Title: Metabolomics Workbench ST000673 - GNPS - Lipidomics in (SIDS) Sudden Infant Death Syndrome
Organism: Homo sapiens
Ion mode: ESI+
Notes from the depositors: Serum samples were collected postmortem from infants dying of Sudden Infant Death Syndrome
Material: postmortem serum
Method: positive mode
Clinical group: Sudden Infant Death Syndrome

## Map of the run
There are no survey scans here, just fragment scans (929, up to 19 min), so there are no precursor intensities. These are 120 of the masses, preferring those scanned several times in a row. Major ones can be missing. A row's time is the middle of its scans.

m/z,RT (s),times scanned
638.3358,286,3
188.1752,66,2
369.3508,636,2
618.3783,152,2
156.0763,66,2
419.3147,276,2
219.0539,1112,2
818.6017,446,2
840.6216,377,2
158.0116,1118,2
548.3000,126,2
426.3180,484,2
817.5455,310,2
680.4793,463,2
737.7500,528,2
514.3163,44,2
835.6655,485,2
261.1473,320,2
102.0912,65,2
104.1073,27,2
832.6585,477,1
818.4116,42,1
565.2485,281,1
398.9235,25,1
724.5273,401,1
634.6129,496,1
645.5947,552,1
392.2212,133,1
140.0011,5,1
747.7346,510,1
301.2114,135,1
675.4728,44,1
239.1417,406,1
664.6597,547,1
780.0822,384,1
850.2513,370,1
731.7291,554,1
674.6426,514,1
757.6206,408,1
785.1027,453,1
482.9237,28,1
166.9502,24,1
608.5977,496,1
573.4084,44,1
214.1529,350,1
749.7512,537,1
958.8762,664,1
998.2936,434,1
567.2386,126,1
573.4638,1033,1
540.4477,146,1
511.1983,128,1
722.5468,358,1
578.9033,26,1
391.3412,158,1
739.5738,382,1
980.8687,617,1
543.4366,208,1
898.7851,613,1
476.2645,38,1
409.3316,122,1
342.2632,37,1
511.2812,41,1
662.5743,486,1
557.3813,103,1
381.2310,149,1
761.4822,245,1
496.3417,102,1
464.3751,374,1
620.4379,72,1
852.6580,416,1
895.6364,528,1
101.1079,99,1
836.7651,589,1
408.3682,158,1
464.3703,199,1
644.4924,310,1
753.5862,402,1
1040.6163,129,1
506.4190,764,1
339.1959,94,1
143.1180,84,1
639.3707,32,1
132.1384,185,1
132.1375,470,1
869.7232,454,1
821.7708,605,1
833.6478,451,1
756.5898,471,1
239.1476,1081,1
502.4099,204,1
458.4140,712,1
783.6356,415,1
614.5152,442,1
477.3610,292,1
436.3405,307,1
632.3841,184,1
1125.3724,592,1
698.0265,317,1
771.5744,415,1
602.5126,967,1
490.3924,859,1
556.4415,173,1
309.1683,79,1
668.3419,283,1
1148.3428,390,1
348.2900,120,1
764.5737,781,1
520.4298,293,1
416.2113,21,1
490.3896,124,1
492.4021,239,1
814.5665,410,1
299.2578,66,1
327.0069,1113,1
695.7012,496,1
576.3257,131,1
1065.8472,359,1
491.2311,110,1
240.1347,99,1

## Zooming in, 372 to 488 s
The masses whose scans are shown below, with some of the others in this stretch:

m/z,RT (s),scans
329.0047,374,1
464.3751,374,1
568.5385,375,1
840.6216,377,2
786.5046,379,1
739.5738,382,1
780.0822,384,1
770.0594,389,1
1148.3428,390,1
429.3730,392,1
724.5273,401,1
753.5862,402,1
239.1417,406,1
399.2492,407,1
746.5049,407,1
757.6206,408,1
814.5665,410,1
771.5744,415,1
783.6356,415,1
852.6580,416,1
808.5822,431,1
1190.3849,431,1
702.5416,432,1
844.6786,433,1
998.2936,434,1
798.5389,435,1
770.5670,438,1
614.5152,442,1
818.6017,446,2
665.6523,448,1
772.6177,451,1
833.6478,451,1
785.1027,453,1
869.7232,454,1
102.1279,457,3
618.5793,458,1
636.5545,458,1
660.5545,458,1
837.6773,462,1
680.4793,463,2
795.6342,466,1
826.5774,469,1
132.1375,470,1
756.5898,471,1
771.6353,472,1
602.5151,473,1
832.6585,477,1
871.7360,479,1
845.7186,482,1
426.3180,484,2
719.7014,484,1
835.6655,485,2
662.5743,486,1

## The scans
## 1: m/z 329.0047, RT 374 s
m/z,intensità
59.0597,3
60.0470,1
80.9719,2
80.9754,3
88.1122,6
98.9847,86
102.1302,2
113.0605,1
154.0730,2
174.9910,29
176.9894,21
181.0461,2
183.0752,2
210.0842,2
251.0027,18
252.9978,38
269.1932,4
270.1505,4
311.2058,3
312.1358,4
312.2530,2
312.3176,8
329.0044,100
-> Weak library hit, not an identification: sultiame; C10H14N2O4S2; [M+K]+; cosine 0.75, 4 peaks. No formula scored well. Fragments with one fitting formula: 88.1122 C5H14N+.

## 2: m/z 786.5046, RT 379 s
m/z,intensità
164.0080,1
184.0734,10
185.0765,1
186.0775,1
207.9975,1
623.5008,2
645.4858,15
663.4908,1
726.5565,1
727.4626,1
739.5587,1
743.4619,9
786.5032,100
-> Ion formula probably C43H74NNaO8P+. This ion alone may not settle the call.
Peak formulas, by exact mass: 164.0080 = C2H8NNaO4P+; 207.9975 = C3H8NNaO6P+; 663.4908 = C41H69NaO3P+; 743.4619 = C41H69NaO8P+; 786.5032 = precursor

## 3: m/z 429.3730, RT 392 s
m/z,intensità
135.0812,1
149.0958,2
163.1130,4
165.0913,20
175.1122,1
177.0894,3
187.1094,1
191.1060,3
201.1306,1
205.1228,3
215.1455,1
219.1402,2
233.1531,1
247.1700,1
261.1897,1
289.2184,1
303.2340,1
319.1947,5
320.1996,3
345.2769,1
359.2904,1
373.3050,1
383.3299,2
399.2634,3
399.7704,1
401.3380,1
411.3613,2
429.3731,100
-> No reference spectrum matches. Formula candidates: C29H49O2+ 0.90. Assuming C29H49O2+: assigned ions: 411.3613 C29H47O+, 383.3299 C27H43O+, 233.1531 C15H21O2+, 205.1228 C13H17O2+, 191.1060 C12H15O2+, 175.1122 C12H15O+, 165.0913 C10H13O2+, 149.0958 C10H13O+.

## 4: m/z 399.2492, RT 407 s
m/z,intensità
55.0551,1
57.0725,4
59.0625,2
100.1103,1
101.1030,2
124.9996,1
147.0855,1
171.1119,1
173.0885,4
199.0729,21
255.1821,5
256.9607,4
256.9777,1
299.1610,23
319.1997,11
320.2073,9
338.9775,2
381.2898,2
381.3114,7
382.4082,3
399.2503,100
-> Tentatively Tri(butoxyethyl)phosphate, CCCCOCCOP(=O)(OCCOCCCC)OCCOCCCC or a related isomer (C18H39O7P, [M+H]+).

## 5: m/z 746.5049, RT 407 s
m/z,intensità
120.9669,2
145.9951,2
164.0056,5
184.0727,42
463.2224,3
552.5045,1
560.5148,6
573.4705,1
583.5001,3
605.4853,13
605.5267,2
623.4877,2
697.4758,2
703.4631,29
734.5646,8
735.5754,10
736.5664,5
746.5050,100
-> Ion formula probably C41H74NNaO7P+. Likely class: Glycerophospholipids.
Peak formulas, by exact mass: 463.2224 = C23H37NaO6P+; 703.4631 = C39H69NaO7P+; 746.5050 = precursor

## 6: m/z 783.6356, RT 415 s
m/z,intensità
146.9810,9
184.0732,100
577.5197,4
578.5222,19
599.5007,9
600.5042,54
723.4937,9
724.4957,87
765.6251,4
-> Ion C45H88N2O6P+, likely [M+H]+ of C45H87N2O6P; structure open.

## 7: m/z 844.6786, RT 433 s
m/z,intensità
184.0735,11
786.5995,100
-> Ion C48H95NO8P+, likely [M+H]+ of C48H94NO8P; structure open. Likely class: Glycerophospholipids.
Peak formulas, by exact mass: 184.0735 = C5H15NO4P+; 786.5995 = C44H85NO8P+

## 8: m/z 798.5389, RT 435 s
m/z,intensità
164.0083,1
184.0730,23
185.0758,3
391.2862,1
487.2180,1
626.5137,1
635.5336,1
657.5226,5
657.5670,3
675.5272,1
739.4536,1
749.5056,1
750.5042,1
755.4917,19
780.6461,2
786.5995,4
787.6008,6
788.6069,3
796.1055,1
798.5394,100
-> Ion formula C45H78NNaO7P+; adduct and structure open. This ion alone may not settle the call.

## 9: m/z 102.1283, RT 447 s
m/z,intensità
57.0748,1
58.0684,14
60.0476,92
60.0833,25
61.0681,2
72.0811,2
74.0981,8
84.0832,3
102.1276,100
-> Ion formula probably C6H16N+. Some main peaks are unassigned, so the spectrum may be mixed.

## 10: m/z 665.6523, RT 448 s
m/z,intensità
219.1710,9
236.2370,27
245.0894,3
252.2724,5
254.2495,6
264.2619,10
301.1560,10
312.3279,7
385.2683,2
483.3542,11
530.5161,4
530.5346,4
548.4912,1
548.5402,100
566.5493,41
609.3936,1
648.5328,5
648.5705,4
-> Probably Cer 42:2;O2, C42H81NO3, as [M+NH4]+.
Peak formulas, by exact mass: 219.1710 = C10H23N2O3+; 236.2370 = C16H30N+; 254.2495 = C16H32NO+; 312.3279 = C20H42NO+; 548.5402 = C36H70NO2+; 566.5493 = C36H72NO3+

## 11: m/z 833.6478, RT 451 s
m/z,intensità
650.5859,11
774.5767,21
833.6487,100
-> [M+Na]+ of SM 42:3;O2, C47H91N2O6P.
Peak formulas, by exact mass: 774.5767 = C44H82NNaO6P+; 833.6487 = precursor

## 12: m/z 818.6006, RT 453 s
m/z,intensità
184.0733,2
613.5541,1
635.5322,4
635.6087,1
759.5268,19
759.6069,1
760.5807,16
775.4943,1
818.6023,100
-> Ion formula probably C48H85NO7P+. Likely class: Glycerophospholipids.
Peak formulas, by exact mass: 184.0733 = C5H15NO4P+; 613.5541 = C41H73O3+; 760.5807 = C46H81O6P+•; 818.6023 = precursor

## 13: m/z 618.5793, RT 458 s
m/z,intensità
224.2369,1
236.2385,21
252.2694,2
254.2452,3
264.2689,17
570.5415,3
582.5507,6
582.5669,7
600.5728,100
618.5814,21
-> A weak lead: Cer 40:3;O2, C40H75NO3, [M+H]+.
Peak formulas, by exact mass: 236.2385 = C16H30N+; 264.2689 = C18H34N+; 600.5728 = C40H74NO2+; 618.5814 = precursor

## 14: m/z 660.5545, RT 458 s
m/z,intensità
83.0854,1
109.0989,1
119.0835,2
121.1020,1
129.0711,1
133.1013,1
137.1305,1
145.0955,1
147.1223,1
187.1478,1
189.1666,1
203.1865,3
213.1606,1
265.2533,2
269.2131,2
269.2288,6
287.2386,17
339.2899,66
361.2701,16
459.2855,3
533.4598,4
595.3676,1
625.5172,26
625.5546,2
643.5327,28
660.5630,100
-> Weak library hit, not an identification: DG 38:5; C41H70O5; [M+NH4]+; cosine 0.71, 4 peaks. No formula scored well. Mass differences fit H2O + NH3 to 625.5172.

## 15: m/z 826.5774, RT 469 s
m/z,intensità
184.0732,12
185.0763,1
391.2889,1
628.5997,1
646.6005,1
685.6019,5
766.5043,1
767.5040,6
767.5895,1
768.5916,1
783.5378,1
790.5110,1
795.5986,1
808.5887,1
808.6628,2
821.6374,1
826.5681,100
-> Ion formula probably C47H82NNaO7P+. This ion alone may not settle the call.

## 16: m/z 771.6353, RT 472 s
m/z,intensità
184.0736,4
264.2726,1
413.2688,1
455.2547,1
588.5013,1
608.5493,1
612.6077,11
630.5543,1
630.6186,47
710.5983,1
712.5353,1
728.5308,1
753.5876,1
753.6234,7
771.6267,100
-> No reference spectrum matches. No formula scored well. Mass differences fit H2O to 753.6234, C2H8NO4P to 630.6186.

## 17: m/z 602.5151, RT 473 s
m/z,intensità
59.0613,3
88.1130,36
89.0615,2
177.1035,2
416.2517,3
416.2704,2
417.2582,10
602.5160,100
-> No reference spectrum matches. No formula scored well. Fragments with one fitting formula: 88.1130 C5H14N+, 59.0613 C2H7N2+.

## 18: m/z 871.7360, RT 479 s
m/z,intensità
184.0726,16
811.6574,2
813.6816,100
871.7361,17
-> Ion formula probably C50H99N2O9+. This ion alone may not settle the call.
Peak formulas, by exact mass: 813.6816 = C48H93O9+; 871.7361 = precursor

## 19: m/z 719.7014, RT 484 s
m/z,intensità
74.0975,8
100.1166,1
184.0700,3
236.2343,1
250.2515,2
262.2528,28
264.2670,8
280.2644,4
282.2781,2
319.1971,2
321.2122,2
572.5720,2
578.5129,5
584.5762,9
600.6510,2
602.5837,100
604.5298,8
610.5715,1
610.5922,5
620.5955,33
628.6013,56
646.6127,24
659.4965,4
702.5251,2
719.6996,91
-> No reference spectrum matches. Formula candidates: C46H91N2O3+ 0.69. If right, neutral C46H90N2O3, [M+H]+. Assuming C46H91N2O3+: assigned product ions: 646.6127 C42H80NO3+, 620.5955 C40H78NO3+, 602.5837 C40H76NO2+, 280.2644 C18H34NO+, 264.2670 C18H34N+, 262.2528 C18H32N+, 74.0975 C4H12N+.

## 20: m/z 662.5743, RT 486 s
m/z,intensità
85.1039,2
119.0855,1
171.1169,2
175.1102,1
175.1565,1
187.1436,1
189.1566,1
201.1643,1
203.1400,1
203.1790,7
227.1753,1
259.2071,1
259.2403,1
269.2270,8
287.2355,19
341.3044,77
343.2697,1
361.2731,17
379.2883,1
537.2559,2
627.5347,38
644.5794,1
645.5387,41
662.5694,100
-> [M+NH4]+ of DG 18:0_20:4, C41H72O5 (rule-based lipid annotation).
Peak formulas, by exact mass: 203.1790 = C15H23+; 269.2270 = C20H29+; 287.2355 = C20H31O+; 341.3044 = C21H41O3+; 361.2731 = C23H37O3+; 627.5347 = C41H71O4+; 662.5694 = precursor

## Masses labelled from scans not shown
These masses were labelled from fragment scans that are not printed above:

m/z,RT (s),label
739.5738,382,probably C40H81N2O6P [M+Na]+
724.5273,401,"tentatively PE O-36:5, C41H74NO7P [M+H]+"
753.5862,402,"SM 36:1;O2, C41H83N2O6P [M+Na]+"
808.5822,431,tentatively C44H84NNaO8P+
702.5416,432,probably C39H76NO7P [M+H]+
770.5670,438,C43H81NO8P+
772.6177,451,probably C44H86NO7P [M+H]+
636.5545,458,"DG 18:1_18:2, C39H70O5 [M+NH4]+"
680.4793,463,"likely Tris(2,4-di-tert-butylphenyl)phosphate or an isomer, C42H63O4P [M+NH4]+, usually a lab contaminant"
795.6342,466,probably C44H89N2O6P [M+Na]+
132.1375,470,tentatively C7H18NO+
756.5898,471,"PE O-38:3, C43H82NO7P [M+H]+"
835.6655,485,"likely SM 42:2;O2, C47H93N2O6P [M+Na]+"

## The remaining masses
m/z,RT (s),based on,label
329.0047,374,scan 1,unknown
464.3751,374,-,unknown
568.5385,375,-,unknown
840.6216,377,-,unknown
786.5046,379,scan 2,tentatively C43H74NNaO8P+
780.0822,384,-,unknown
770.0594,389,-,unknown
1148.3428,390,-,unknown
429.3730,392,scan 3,unknown
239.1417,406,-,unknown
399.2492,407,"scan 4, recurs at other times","tentatively Tri(butoxyethyl)phosphate or an isomer, C18H39O7P [M+H]+, usually a lab contaminant (perhaps background, or a peak's tail)"
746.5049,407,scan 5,tentatively C41H74NNaO7P+
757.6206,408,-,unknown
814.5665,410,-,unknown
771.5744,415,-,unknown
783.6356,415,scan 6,probably C45H87N2O6P [M+H]+
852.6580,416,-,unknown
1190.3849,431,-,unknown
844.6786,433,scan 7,probably C48H94NO8P [M+H]+
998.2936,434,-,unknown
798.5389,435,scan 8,probably C45H78NNaO7P+
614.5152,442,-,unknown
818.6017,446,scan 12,tentatively C48H85NO7P+
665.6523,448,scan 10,"likely Cer 42:2;O2, C42H81NO3 [M+NH4]+"
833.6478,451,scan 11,"SM 42:3;O2, C47H91N2O6P [M+Na]+"
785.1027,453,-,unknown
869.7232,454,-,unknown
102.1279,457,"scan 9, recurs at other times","tentatively C6H16N+ (the spectrum may be mixed) (perhaps background, or a peak's tail)"
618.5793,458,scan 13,"tentatively Cer 40:3;O2, C40H75NO3 [M+H]+"
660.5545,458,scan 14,unknown
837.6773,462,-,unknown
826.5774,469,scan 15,tentatively C47H82NNaO7P+
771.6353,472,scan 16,unknown
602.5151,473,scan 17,unknown
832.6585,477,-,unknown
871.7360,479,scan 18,tentatively C50H99N2O9+
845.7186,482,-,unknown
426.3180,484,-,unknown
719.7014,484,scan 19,unknown
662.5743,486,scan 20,"DG 18:0_20:4, C41H72O5 [M+NH4]+"